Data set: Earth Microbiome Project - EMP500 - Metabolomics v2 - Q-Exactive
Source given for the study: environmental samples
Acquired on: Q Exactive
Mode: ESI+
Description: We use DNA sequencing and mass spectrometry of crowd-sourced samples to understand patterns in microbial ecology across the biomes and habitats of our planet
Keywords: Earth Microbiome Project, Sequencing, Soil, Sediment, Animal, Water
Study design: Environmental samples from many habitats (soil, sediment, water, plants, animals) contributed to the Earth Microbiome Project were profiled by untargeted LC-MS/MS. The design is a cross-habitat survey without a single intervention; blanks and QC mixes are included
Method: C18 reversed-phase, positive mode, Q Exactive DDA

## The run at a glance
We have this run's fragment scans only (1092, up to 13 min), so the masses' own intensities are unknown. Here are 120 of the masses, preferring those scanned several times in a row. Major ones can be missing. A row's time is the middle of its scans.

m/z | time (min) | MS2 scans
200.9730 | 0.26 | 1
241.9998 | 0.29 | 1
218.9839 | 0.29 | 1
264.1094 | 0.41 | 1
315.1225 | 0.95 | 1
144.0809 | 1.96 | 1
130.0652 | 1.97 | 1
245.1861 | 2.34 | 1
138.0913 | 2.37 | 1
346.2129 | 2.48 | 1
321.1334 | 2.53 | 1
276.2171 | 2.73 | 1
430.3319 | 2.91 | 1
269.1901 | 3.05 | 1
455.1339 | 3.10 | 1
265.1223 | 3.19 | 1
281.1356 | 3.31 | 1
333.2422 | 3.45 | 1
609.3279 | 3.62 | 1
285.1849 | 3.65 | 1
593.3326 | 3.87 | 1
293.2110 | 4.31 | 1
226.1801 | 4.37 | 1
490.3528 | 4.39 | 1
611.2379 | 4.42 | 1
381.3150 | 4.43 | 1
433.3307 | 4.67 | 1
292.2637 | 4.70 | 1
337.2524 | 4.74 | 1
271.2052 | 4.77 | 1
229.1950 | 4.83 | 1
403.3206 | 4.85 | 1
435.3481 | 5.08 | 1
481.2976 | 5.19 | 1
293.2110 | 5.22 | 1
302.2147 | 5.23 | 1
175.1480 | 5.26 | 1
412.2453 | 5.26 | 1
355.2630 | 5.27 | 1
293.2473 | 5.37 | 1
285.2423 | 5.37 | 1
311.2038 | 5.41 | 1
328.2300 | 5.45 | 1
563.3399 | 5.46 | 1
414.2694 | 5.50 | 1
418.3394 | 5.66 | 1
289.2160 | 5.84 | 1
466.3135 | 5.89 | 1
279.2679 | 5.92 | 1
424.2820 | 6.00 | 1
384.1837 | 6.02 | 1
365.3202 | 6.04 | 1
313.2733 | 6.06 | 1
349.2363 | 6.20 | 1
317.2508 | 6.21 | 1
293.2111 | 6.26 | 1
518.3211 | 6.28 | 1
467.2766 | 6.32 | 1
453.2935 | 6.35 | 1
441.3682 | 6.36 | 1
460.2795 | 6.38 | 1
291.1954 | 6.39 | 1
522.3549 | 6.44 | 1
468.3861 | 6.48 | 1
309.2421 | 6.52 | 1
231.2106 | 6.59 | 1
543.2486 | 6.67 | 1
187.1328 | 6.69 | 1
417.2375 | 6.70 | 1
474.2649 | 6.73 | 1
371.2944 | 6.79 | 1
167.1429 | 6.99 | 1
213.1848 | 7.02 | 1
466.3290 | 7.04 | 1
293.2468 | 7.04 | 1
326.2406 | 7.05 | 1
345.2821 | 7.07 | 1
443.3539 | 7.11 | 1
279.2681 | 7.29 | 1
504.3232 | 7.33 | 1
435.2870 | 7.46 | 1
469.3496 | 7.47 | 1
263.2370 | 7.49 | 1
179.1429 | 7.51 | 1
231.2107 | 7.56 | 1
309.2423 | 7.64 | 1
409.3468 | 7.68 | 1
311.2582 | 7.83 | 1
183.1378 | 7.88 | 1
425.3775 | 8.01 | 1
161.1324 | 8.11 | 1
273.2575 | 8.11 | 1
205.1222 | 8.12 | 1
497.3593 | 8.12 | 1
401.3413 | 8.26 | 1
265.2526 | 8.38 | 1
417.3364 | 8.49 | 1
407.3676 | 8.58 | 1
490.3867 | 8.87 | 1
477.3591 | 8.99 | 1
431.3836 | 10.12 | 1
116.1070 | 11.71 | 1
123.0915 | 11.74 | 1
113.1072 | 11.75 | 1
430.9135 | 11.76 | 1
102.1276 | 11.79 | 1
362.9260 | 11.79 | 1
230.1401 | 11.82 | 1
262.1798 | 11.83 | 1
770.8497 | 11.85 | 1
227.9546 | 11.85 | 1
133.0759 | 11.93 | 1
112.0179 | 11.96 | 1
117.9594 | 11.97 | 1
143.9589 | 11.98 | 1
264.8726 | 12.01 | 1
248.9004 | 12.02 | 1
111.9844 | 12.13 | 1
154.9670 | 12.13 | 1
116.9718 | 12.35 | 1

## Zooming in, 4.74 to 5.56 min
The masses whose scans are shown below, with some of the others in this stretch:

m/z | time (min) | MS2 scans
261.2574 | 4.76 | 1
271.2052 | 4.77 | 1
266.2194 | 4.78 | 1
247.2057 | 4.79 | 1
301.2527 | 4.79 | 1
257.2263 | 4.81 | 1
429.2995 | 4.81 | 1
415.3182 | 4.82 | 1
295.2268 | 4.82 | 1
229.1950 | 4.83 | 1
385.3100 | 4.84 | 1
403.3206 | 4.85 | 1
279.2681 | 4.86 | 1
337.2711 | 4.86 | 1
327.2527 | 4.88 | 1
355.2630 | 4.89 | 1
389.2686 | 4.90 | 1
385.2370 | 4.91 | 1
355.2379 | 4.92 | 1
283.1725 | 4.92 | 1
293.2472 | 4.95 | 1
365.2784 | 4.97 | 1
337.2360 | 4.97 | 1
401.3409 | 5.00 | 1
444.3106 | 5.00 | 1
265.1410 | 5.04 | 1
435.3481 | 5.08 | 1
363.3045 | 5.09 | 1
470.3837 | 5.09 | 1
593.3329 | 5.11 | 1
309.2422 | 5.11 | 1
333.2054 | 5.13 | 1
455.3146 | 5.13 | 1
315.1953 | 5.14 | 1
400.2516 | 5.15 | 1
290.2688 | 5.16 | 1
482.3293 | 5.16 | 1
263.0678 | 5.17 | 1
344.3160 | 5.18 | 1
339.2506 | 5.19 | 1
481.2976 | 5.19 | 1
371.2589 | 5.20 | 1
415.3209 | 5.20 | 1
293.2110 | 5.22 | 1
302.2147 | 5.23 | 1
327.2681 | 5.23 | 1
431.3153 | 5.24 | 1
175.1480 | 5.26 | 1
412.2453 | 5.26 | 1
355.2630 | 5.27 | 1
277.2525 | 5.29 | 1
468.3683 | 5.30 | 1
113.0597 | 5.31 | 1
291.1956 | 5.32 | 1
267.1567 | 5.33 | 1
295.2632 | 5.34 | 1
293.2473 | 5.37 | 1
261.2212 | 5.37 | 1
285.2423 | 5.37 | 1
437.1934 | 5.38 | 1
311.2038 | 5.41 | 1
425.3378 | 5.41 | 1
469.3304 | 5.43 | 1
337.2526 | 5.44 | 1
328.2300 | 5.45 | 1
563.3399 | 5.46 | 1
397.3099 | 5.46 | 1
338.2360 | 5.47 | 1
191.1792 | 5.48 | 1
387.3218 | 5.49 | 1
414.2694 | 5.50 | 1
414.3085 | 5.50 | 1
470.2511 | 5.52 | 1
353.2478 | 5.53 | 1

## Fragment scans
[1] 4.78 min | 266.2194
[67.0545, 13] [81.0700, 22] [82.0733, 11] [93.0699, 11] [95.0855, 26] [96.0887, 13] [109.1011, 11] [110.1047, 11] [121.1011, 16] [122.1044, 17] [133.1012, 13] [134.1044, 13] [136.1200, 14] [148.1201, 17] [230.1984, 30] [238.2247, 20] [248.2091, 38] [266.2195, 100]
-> Ion formula C17H29O2+; adduct and structure open. The selected precursor is its M+1 isotope peak.

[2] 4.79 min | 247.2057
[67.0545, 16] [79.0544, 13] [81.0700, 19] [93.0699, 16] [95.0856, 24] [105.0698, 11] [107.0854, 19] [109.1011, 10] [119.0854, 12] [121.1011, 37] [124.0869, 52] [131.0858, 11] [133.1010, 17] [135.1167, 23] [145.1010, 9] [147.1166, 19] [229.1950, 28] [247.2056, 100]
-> Ion formula C17H27O+; adduct and structure open.
Peak assignments:
67.0545 C5H7+
79.0544 C6H7+
81.0700 C6H9+
93.0699 C7H9+
95.0856 C7H11+
105.0698 C8H9+
107.0854 C8H11+
109.1011 C8H13+
119.0854 C9H11+
131.0858 C10H11+
133.1010 C10H13+
145.1010 C11H13+
147.1166 C11H15+
229.1950 C17H25+ loss of H2O
247.2056 precursor

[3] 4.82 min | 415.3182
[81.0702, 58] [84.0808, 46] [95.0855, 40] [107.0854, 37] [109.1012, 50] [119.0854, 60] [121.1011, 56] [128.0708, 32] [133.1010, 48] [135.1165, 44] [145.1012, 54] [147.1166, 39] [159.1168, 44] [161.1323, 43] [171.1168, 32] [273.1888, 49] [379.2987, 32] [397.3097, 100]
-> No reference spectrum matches. Formula: undetermined. Small ions: 171.1168 C13H15+, 161.1323 C12H17+, 159.1168 C12H15+, 147.1166 C11H15+, 145.1012 C11H13+, 133.1010 C10H13+, 128.0708 C6H10NO2+, 119.0854 C9H11+, 109.1012 C8H13+, 107.0854 C8H11+, 95.0855 C7H11+, 84.0808 C5H10N+, 81.0702 C6H9+. Commonly read as 84.0808 (lysine or pipecolate immonium), though other structures fit.

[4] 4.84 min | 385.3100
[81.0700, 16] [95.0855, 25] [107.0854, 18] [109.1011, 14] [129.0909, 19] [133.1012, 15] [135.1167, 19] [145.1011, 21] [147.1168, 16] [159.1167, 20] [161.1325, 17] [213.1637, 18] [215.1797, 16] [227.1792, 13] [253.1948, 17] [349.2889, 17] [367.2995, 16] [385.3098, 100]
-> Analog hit: 24-oxocholesterol (LMST01010133) | CC(C)C(=O)CCC(C)C1CCC2C3CC=C4CC(O)CCC4(C)C3CCC12C | [M+H-H2O]+ | delta +1.9793 | +O -CH2. (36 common, 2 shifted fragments) Ion formula C26H41O2+. The link is tentative.
Peak assignments:
81.0700 C6H9+
95.0855 C7H11+
107.0854 C8H11+
109.1011 C8H13+
129.0909 C7H13O2+
133.1012 C10H13+
145.1011 C11H13+
147.1168 C11H15+
159.1167 C12H15+
161.1325 C12H17+
213.1637 C16H21+
215.1797 C16H23+
253.1948 C19H25+
367.2995 C26H39O+ loss of H2O
385.3098 precursor

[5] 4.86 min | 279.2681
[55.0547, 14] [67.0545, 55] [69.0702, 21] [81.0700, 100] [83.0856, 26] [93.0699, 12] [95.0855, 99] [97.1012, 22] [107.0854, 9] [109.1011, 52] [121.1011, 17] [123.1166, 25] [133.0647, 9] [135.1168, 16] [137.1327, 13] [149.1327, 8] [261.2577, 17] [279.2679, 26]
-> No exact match. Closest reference: FA 20:2;O ([M+H-H2O]+ 307.2632), shifted by -27.9949 (-CO). (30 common, 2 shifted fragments) Ion formula C19H35O+. The scaffold is a hypothesis.
Peak assignments:
55.0547 C4H7+
67.0545 C5H7+
69.0702 C5H9+
81.0700 C6H9+
83.0856 C6H11+
93.0699 C7H9+
95.0855 C7H11+
97.1012 C7H13+
107.0854 C8H11+
109.1011 C8H13+
123.1166 C9H15+
137.1327 C10H17+
149.1327 C11H17+
261.2577 C19H33+ loss of H2O
279.2679 precursor

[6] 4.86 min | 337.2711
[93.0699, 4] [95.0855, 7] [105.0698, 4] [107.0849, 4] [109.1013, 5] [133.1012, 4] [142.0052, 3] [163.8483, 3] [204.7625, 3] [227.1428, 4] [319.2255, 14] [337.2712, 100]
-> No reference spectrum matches. Formula: undetermined. Small ions: 133.1012 C10H13+, 109.1013 C8H13+, 105.0698 C8H9+, 95.0855 C7H11+, 93.0699 C7H9+.

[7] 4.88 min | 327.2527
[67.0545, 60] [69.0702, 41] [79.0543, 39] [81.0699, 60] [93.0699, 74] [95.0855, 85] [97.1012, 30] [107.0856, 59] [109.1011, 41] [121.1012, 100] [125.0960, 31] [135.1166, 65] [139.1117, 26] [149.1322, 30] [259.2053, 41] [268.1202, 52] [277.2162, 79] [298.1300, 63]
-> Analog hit: FA 18:2;O | [M+H]+ | delta +30.0106 | +CH2O. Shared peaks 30, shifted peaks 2. Likely C19H34O4, observed as [M+H]+. Treat the relationship as a lead only.
Peak assignments:
67.0545 C5H7+
69.0702 C5H9+
79.0543 C6H7+
81.0699 C6H9+
93.0699 C7H9+
95.0855 C7H11+
97.1012 C7H13+
107.0856 C8H11+
109.1011 C8H13+
125.0960 C8H13O+
139.1117 C9H15O+
149.1322 C11H17+

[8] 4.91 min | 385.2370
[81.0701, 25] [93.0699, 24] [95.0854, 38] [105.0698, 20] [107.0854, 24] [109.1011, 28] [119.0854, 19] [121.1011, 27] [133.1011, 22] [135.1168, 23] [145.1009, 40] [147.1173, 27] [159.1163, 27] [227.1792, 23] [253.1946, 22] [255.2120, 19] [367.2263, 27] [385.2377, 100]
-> Formula C24H32O4, ion [M+H]+. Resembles Resibufogenin (c1cc(=O)occ1C1CC2OC23C2CCC4CC(O)CCC4(C)C2CCC13C) but not peak for peak; possibly an isomer. Class: Steroids and steroid derivatives.
Peak assignments:
81.0701 C6H9+
93.0699 C7H9+
95.0854 C7H11+
105.0698 C8H9+
107.0854 C8H11+
109.1011 C8H13+
119.0854 C9H11+
133.1011 C10H13+
145.1009 C11H13+
147.1173 C11H15+
159.1163 C12H15+
253.1946 C19H25+
385.2377 precursor

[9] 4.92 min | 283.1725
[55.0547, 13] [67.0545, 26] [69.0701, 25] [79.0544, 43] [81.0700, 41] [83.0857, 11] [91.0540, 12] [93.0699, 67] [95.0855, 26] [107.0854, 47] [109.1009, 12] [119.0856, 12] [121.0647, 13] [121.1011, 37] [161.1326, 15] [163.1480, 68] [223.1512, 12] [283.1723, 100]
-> Ion formula C16H27O2S+; adduct and structure open. This ion alone may not settle the call.
Peak assignments:
55.0547 C4H7+
67.0545 C5H7+
69.0701 C5H9+
79.0544 C6H7+
81.0700 C6H9+
83.0857 C6H11+
91.0540 C7H7+
93.0699 C7H9+
95.0855 C7H11+
107.0854 C8H11+
109.1009 C8H13+
119.0856 C9H11+
121.0647 C8H9O+
161.1326 C12H17+
163.1480 C12H19+
223.1512 C14H23S+ loss of C2H4O2
283.1723 precursor

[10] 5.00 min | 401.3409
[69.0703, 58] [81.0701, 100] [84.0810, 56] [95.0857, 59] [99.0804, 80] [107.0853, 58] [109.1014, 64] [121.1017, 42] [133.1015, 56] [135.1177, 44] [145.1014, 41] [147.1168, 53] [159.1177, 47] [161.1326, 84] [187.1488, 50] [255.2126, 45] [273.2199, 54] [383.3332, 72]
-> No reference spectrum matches. Formula: undetermined. Small ions: 161.1326 C12H17+, 147.1168 C11H15+, 145.1014 C11H13+, 133.1015 C10H13+, 109.1014 C8H13+, 107.0853 C8H11+, 99.0804 C6H11O+, 95.0857 C7H11+, 84.0810 C5H10N+, 81.0701 C6H9+, 69.0703 C5H9+. Commonly read as 84.0810 (lysine or pipecolate immonium), though other structures fit.

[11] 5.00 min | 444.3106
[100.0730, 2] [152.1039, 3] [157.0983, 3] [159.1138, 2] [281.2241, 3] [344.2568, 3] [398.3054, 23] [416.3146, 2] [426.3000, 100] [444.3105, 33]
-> Ion formula C27H42NO4+; adduct and structure open.
Peak assignments:
398.3054 C26H40NO2+ loss of CH2O2
426.3000 C27H40NO3+ loss of H2O
444.3105 precursor

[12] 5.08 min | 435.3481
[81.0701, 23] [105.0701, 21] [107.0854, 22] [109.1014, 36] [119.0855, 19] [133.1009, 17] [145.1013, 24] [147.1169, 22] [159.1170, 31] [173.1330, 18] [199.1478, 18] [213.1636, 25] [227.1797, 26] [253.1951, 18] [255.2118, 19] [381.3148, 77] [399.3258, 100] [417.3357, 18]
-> Ion formula C27H47O4+; adduct and structure open. Likely class: Steroids and steroid derivatives.
Peak assignments:
81.0701 C6H9+
105.0701 C8H9+
107.0854 C8H11+
109.1014 C8H13+
119.0855 C9H11+
133.1009 C10H13+
145.1013 C11H13+
147.1169 C11H15+
159.1170 C12H15+
173.1330 C13H17+
199.1478 C15H19+
213.1636 C16H21+
227.1797 C17H23+
381.3148 C27H41O+ loss of 3 H2O
399.3258 C27H43O2+ loss of 2 H2O
417.3357 C27H45O3+ loss of H2O

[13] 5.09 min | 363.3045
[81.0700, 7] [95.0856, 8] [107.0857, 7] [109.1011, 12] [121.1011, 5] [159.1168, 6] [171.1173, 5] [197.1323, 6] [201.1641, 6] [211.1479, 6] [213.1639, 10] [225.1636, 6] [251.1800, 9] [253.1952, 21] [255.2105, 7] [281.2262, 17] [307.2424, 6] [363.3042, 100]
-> Ion formula C27H39+; adduct and structure open.
Peak assignments:
81.0700 C6H9+
95.0856 C7H11+
107.0857 C8H11+
109.1011 C8H13+
159.1168 C12H15+
171.1173 C13H15+
197.1323 C15H17+
201.1641 C15H21+
211.1479 C16H19+
213.1639 C16H21+
225.1636 C17H21+
251.1800 C19H23+
253.1952 C19H25+
255.2105 C19H27+
281.2262 C21H29+ loss of C6H10
307.2424 C23H31+ loss of C4H8
363.3042 precursor

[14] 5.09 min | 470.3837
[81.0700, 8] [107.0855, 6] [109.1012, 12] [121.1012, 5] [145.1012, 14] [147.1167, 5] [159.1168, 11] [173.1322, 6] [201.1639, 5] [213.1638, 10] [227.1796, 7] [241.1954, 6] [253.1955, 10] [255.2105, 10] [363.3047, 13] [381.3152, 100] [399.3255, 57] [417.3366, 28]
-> Ion formula C27H52NO5+; adduct and structure open. Likely class: Steroids and steroid derivatives.
Peak assignments:
81.0700 C6H9+
107.0855 C8H11+
109.1012 C8H13+
145.1012 C11H13+
147.1167 C11H15+
159.1168 C12H15+
173.1322 C13H17+
201.1639 C15H21+
213.1638 C16H21+
227.1796 C17H23+
241.1954 C18H25+
253.1955 C19H25+
255.2105 C19H27+
381.3152 C27H41O+
399.3255 C27H43O2+
417.3366 C27H45O3+ loss of 2 H2O + NH3

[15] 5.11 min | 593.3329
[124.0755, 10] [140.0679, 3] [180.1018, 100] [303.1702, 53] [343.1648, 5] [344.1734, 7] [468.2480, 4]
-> Ion C33H45N4O6+, likely [M+H]+ of C33H44N4O6; structure open. Likely class: Tetrapyrroles and derivatives.
Peak assignments:
124.0755 C7H10NO+
180.1018 C10H14NO2+
303.1702 C17H23N2O3+
343.1648 C19H23N2O4+
Candidates for C33H44N4O6 [M+H]+, with the chance of each:
0.54 Urobilinogen, CCC1=C(C)C(Cc2[nH]c(Cc3[nH]c(CC4NC(=O)C(C)=C4CC)c(C)c3CCC(=O)O)c(CCC(=O)O)c2C)NC1=O
0.06 CCC1=C(C)C(Cc2[nH]c(Cc3[nH]c(CC4NC(=O)C(CC)=C4C)c(C)c3CCC(=O)O)c(CCC(=O)O)c2C)NC1=O
0.40 none of these

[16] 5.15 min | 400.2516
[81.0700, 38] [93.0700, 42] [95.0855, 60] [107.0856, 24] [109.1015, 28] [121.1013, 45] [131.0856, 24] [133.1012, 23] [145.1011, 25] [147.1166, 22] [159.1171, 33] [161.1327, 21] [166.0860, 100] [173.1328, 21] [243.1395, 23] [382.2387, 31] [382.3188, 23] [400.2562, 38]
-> Formula C21H37NO4S ([M+H]+), rings plus double bonds: 4. No structure assigned.
Peak assignments:
81.0700 C6H9+
93.0700 C7H9+
95.0855 C7H11+
107.0856 C8H11+
109.1015 C8H13+
131.0856 C10H11+
133.1012 C10H13+
145.1011 C11H13+
147.1166 C11H15+
159.1171 C12H15+
161.1327 C12H17+
166.0860 C9H12NO2+
173.1328 C13H17+
400.2562 precursor

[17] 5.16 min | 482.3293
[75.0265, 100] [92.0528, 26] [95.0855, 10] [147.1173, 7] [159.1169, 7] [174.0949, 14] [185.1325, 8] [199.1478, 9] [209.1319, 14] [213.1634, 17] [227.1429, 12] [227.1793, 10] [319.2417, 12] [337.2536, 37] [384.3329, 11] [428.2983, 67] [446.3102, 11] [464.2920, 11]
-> Ion C27H48NO4S+, likely [M+H]+ of C27H47NO4S; structure open. Likely class: Steroids and steroid derivatives.
Peak assignments:
75.0265 C3H7S+
92.0528 C3H10NS+
95.0855 C7H11+
147.1173 C11H15+
159.1169 C12H15+
174.0949 C8H16NOS+
185.1325 C14H17+
199.1478 C15H19+
209.1319 C16H17+
213.1634 C16H21+
227.1429 C16H19O+
227.1793 C17H23+
319.2417 C24H31+
428.2983 C27H42NOS+ loss of 3 H2O
Candidates for C27H47NO4S [M+H]+, with the chance of each:
0.45 CSCCNC(=O)CCC(C)C1CCC2C3C(O)CC4CC(O)CCC4(C)C3CC(O)C12C
0.14 CSCCNC(=O)CCC(C)C1CCC2C3C(O)C(O)C4CC(O)CCC4(C)C3CCC12C
0.03 CSCCNC(=O)CCC(C)C1C(O)CC2C3C(O)CC4CC(O)CCC4(C)C3CCC21C (in silico)
0.38 none of these

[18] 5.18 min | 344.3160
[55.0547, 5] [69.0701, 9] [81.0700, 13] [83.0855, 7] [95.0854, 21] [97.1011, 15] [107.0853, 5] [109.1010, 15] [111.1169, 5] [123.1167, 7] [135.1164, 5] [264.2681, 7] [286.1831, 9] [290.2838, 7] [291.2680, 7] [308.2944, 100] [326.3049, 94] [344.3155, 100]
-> Ion C20H42NO3+, likely [M+H]+ of C20H41NO3; structure open.
Peak assignments:
55.0547 C4H7+
69.0701 C5H9+
81.0700 C6H9+
83.0855 C6H11+
95.0854 C7H11+
97.1011 C7H13+
107.0853 C8H11+
109.1010 C8H13+
111.1169 C8H15+
123.1167 C9H15+
264.2681 C18H34N+
290.2838 C20H36N+ loss of 3 H2O
291.2680 C20H35O+ loss of 2 H2O + NH3
308.2944 C20H38NO+ loss of 2 H2O
326.3049 C20H40NO2+ loss of H2O
344.3155 precursor

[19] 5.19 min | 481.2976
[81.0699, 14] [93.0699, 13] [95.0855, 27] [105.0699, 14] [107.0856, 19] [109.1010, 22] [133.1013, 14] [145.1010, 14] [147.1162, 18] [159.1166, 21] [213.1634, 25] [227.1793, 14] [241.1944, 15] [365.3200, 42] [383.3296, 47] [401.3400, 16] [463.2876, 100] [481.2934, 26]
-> Ion C27H45O5S+, likely [M+H-2H2O]+ of C27H48O7S; structure open. Likely class: Steroids and steroid derivatives.
Peak assignments:
81.0699 C6H9+
93.0699 C7H9+
95.0855 C7H11+
105.0699 C8H9+
107.0856 C8H11+
109.1010 C8H13+
133.1013 C10H13+
145.1010 C11H13+
147.1162 C11H15+
159.1166 C12H15+
213.1634 C16H21+
227.1793 C17H23+
241.1944 C18H25+
463.2876 C27H43O4S+ loss of H2O
481.2934 precursor
Candidates for C27H48O7S [M+H-2H2O]+, with the chance of each:
0.10 CC(CCCC(C)C1CCC2C3C(O)CC4CC(O)CCC4(C)C3CC(O)C12C)COS(=O)(=O)O (in silico)
0.90 none of these

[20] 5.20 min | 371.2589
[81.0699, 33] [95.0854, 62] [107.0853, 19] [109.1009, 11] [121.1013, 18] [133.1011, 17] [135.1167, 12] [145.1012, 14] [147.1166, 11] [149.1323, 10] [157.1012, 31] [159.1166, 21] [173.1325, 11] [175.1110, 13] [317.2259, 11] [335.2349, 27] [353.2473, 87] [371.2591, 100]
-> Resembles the [M+H-H2O]+ spectrum of Deoxycholic acid (CC(CCC(=O)O)C1CCC2C3CCC4CC(O)CCC4(C)C3CC(O)C12C, m/z 375.2894); the precursor differs by -H4. 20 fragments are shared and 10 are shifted. That gives C24H35O3+. The formula is firmer than the structure.
Peak assignments:
81.0699 C6H9+
95.0854 C7H11+
107.0853 C8H11+
109.1009 C8H13+
133.1011 C10H13+
145.1012 C11H13+
147.1166 C11H15+
149.1323 C11H17+
157.1012 C12H13+
159.1166 C12H15+
173.1325 C13H17+
317.2259 C24H29+ loss of 3 H2O
353.2473 C24H33O2+ loss of H2O
371.2591 precursor

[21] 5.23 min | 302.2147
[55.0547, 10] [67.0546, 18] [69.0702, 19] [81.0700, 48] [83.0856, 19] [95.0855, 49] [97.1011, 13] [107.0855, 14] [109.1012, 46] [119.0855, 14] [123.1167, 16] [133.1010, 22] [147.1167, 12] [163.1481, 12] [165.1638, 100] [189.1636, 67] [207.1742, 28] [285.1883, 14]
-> Ion formula probably C16H32NO2S+.
Peak assignments:
55.0547 C4H7+
67.0546 C5H7+
69.0702 C5H9+
81.0700 C6H9+
83.0856 C6H11+
95.0855 C7H11+
97.1011 C7H13+
107.0855 C8H11+
109.1012 C8H13+
119.0855 C9H11+
123.1167 C9H15+
133.1010 C10H13+
147.1167 C11H15+
163.1481 C12H19+
165.1638 C12H21+
189.1636 C14H21+
207.1742 C14H23O+
285.1883 C16H29O2S+ loss of NH3

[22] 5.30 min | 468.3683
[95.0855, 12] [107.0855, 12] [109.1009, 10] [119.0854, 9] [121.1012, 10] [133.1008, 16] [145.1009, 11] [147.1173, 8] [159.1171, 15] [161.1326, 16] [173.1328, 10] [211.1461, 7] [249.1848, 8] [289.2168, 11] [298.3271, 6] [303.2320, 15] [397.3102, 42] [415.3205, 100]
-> Tentative: trihydroxycholestanoic acid (C27H46O5, [M+NH4]+), CC(CCCC(C)C1CCC2C3C(O)CC4CC(O)CCC4(C)C3CC(O)C12C)C(=O)O, or a close isomer. (Lipids and lipid-like molecules > Steroids and steroid derivatives).
Peak assignments:
95.0855 C7H11+
107.0855 C8H11+
109.1009 C8H13+
119.0854 C9H11+
133.1008 C10H13+
145.1009 C11H13+
147.1173 C11H15+
159.1171 C12H15+
161.1326 C12H17+
173.1328 C13H17+
397.3102 C27H41O2+
415.3205 C27H43O3+ loss of 2 H2O + NH3

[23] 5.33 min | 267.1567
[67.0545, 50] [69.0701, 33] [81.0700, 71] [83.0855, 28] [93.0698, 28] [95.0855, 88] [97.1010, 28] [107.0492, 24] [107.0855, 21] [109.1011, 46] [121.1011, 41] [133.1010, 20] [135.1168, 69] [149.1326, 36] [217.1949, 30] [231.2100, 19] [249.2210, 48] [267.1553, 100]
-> Ion formula C13H24NaO4+; adduct and structure open. This ion alone may not settle the call.
Peak assignments:
67.0545 C5H7+
69.0701 C5H9+
81.0700 C6H9+
83.0855 C6H11+
93.0698 C7H9+
95.0855 C7H11+
97.1010 C7H13+
107.0492 C7H7O+
107.0855 C8H11+
109.1011 C8H13+
133.1010 C10H13+
149.1326 C11H17+
267.1553 precursor

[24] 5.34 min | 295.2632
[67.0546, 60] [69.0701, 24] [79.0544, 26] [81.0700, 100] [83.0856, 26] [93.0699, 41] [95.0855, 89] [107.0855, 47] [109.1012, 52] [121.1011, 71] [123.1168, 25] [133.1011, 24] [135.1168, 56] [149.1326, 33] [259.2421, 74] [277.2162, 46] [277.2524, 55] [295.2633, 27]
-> Ion formula C19H35O2+; adduct and structure open. Likely class: Fatty Acyls.
Peak assignments:
67.0546 C5H7+
69.0701 C5H9+
79.0544 C6H7+
81.0700 C6H9+
83.0856 C6H11+
93.0699 C7H9+
95.0855 C7H11+
107.0855 C8H11+
109.1012 C8H13+
123.1168 C9H15+
133.1011 C10H13+
149.1326 C11H17+
259.2421 C19H31+ loss of 2 H2O
277.2524 C19H33O+ loss of H2O
295.2633 precursor

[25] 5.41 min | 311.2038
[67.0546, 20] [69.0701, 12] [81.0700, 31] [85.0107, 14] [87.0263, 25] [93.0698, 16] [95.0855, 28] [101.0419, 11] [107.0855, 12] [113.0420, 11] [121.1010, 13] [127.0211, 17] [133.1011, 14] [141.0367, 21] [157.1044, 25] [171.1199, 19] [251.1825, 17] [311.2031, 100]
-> Level 4: C18H31O2S+.
Peak assignments:
67.0546 C5H7+
69.0701 C5H9+
81.0700 C6H9+
85.0107 C4H5S+
87.0263 C4H7S+
93.0698 C7H9+
95.0855 C7H11+
101.0419 C5H9S+
107.0855 C8H11+
113.0420 C6H9S+
127.0211 C6H7OS+
133.1011 C10H13+
141.0367 C7H9OS+
157.1044 C9H17S+
171.1199 C10H19S+
251.1825 C16H27S+ loss of C2H4O2
311.2031 precursor

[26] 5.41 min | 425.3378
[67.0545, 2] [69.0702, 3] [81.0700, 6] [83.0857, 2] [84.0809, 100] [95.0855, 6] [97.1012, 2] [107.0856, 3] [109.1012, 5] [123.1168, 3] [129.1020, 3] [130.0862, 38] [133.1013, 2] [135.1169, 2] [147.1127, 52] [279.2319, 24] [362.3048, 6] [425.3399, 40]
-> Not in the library, but it fragments like FA 18:3 amide of lysine offset by +18.0106 = +H2O. (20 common, 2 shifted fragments) Ion formula C24H45N2O4+. Likely change: water added: a hydrated form, or a less dehydrated ion of the same compound. The scaffold is a hypothesis.
Peak assignments:
81.0700 C6H9+
84.0809 C5H10N+
95.0855 C7H11+
107.0856 C8H11+
109.1012 C8H13+
123.1168 C9H15+
129.1020 C6H13N2O+
130.0862 C6H12NO2+
133.1013 C10H13+
147.1127 C6H15N2O2+
279.2319 C18H31O2+
362.3048 C23H40NO2+ loss of CH5NO2
425.3399 precursor

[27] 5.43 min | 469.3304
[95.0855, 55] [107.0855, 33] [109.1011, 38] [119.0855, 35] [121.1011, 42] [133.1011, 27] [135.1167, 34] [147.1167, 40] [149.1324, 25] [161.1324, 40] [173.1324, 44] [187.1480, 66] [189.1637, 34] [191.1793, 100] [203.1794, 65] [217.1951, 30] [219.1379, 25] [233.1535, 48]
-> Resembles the [M+H-H2O]+ spectrum of 3-O-acetyl-11-hydroxy-beta-boswellic acid (CC(=O)OC1CCC2(C)C(CCC3(C)C2C(O)C=C2C4C(C)C(C)CCC4(C)CCC23C)C1(C)C(=O)O, m/z 497.3625); the precursor differs by -C2H4. 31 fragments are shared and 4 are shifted. That gives C30H45O4+. Treat the relationship as a lead only.
Peak assignments:
95.0855 C7H11+
107.0855 C8H11+
109.1011 C8H13+
119.0855 C9H11+
133.1011 C10H13+
147.1167 C11H15+
149.1324 C11H17+
161.1324 C12H17+
173.1324 C13H17+
187.1480 C14H19+
189.1637 C14H21+
191.1793 C14H23+
203.1794 C15H23+
217.1951 C16H25+
219.1379 C14H19O2+
233.1535 C15H21O2+

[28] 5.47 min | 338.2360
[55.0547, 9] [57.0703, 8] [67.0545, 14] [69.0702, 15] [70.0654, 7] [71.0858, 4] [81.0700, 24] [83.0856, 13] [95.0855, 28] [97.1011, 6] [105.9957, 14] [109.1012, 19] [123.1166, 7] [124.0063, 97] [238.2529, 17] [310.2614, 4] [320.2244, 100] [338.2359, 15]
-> Ion C16H36NO4S+, likely [M+H]+ of C16H35NO4S; structure open. Likely class: Organic sulfonic acids and derivatives.
Peak assignments:
55.0547 C4H7+
57.0703 C4H9+
67.0545 C5H7+
69.0702 C5H9+
70.0654 C4H8N+
71.0858 C5H11+
81.0700 C6H9+
83.0856 C6H11+
95.0855 C7H11+
97.1011 C7H13+
105.9957 C2H4NO2S+
109.1012 C8H13+
123.1166 C9H15+
124.0063 C2H6NO3S+
238.2529 C16H32N+
320.2244 C16H34NO3S+ loss of H2O
338.2359 precursor
Candidates for C16H35NO4S [M+H]+, with the chance of each:
0.14 CCCCCCCCCCCCCC(O)C(N)CS(=O)(=O)O (in silico)
0.04 CCCCCCCCCCCCC(O)CC(N)CS(=O)(=O)O (in silico)
0.82 none of these

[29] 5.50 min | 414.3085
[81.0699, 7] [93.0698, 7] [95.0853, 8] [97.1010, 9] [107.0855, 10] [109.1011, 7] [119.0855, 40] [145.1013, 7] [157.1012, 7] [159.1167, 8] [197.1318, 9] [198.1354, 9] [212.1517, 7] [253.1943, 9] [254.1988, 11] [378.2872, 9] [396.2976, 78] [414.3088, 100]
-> Ion formula C27H41O3+; adduct and structure open. The selected precursor is its M+1 isotope peak.

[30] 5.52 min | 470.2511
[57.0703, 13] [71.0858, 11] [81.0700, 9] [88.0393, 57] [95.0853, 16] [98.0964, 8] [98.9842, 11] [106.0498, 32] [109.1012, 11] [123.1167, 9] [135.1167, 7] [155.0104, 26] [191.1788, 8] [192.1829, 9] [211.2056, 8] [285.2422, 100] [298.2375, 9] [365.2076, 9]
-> Probably LPS 14:0, C20H40NO9P, as [M+H]+.
Peak assignments:
57.0703 C4H9+
71.0858 C5H11+
81.0700 C6H9+
88.0393 C3H6NO2+
95.0853 C7H11+
98.0964 C6H12N+
98.9842 H4O4P+
106.0498 C3H8NO3+
109.1012 C8H13+
123.1167 C9H15+
155.0104 C3H8O5P+
191.1788 C14H23+
211.2056 C14H27O+
285.2422 C17H33O3+
298.2375 C17H32NO3+
365.2076 C17H34O6P+

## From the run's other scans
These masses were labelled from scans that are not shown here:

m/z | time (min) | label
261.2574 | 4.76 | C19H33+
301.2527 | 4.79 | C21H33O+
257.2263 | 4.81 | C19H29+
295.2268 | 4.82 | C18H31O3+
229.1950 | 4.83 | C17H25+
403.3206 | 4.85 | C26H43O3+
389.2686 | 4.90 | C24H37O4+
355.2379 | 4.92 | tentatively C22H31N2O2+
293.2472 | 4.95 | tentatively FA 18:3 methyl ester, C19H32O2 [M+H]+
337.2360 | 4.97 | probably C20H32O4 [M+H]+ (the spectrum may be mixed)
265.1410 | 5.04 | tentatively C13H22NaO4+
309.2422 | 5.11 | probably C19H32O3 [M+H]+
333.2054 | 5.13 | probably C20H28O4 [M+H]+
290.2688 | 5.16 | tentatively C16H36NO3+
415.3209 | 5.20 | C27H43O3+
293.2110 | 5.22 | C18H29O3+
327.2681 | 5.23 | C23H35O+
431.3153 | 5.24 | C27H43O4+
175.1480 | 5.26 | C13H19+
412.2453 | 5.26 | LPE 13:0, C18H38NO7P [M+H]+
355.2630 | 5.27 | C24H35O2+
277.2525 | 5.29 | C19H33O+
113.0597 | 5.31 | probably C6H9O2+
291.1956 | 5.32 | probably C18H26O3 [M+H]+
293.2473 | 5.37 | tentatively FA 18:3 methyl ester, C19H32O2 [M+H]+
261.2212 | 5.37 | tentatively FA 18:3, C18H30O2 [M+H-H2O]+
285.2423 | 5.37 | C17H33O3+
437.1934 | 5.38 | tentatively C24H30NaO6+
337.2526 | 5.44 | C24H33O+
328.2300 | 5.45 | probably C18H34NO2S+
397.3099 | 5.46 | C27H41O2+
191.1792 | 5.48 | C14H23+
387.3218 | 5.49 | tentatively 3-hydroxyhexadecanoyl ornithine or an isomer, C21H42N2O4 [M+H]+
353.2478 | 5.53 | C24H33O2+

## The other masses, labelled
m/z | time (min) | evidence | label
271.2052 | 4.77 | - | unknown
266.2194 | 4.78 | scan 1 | perhaps an isotope peak of C17H29O2+
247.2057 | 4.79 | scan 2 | C17H27O+
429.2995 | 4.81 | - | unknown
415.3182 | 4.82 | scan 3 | unknown
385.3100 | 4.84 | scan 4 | C26H41O2+
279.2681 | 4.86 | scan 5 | C19H35O+
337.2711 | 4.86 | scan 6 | unknown
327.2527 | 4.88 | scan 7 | probably C19H34O4 [M+H]+
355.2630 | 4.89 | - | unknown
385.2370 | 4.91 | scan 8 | tentatively Resibufogenin or an isomer, C24H32O4 [M+H]+
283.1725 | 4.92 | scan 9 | probably C16H27O2S+
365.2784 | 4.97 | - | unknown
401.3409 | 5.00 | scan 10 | unknown
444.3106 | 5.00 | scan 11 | C27H42NO4+
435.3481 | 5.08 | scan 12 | C27H47O4+
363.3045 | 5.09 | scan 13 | C27H39+
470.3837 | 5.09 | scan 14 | C27H52NO5+
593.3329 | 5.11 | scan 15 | probably C33H44N4O6 [M+H]+
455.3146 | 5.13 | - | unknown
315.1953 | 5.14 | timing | probably [M+H-H2O]+ of the molecule that gives 333.2054 (C20H28O4)
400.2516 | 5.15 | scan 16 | probably C21H37NO4S [M+H]+
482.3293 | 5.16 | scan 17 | probably C27H47NO4S [M+H]+
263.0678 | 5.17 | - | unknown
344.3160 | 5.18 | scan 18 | probably C20H41NO3 [M+H]+
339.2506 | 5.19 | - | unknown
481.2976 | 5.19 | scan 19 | probably C27H48O7S [M+H-2H2O]+
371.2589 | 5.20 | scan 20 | C24H35O3+
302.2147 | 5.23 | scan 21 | tentatively C16H32NO2S+
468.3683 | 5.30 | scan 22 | tentatively trihydroxycholestanoic acid or an isomer, C27H46O5 [M+NH4]+
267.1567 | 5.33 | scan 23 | probably C13H24NaO4+
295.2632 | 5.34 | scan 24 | C19H35O2+
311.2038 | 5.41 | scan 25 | C18H31O2S+
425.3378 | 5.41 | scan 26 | C24H45N2O4+
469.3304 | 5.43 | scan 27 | C30H45O4+
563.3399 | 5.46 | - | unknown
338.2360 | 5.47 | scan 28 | probably C16H35NO4S [M+H]+
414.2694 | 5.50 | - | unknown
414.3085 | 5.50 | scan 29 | perhaps an isotope peak of C27H41O3+
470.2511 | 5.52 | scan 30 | likely LPS 14:0, C20H40NO9P [M+H]+

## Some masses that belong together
- At 5.13 min, 2 masses probably come from one molecule, C20H28O4: 333.2054 [M+H]+ and 315.1953 [M+H-H2O]+.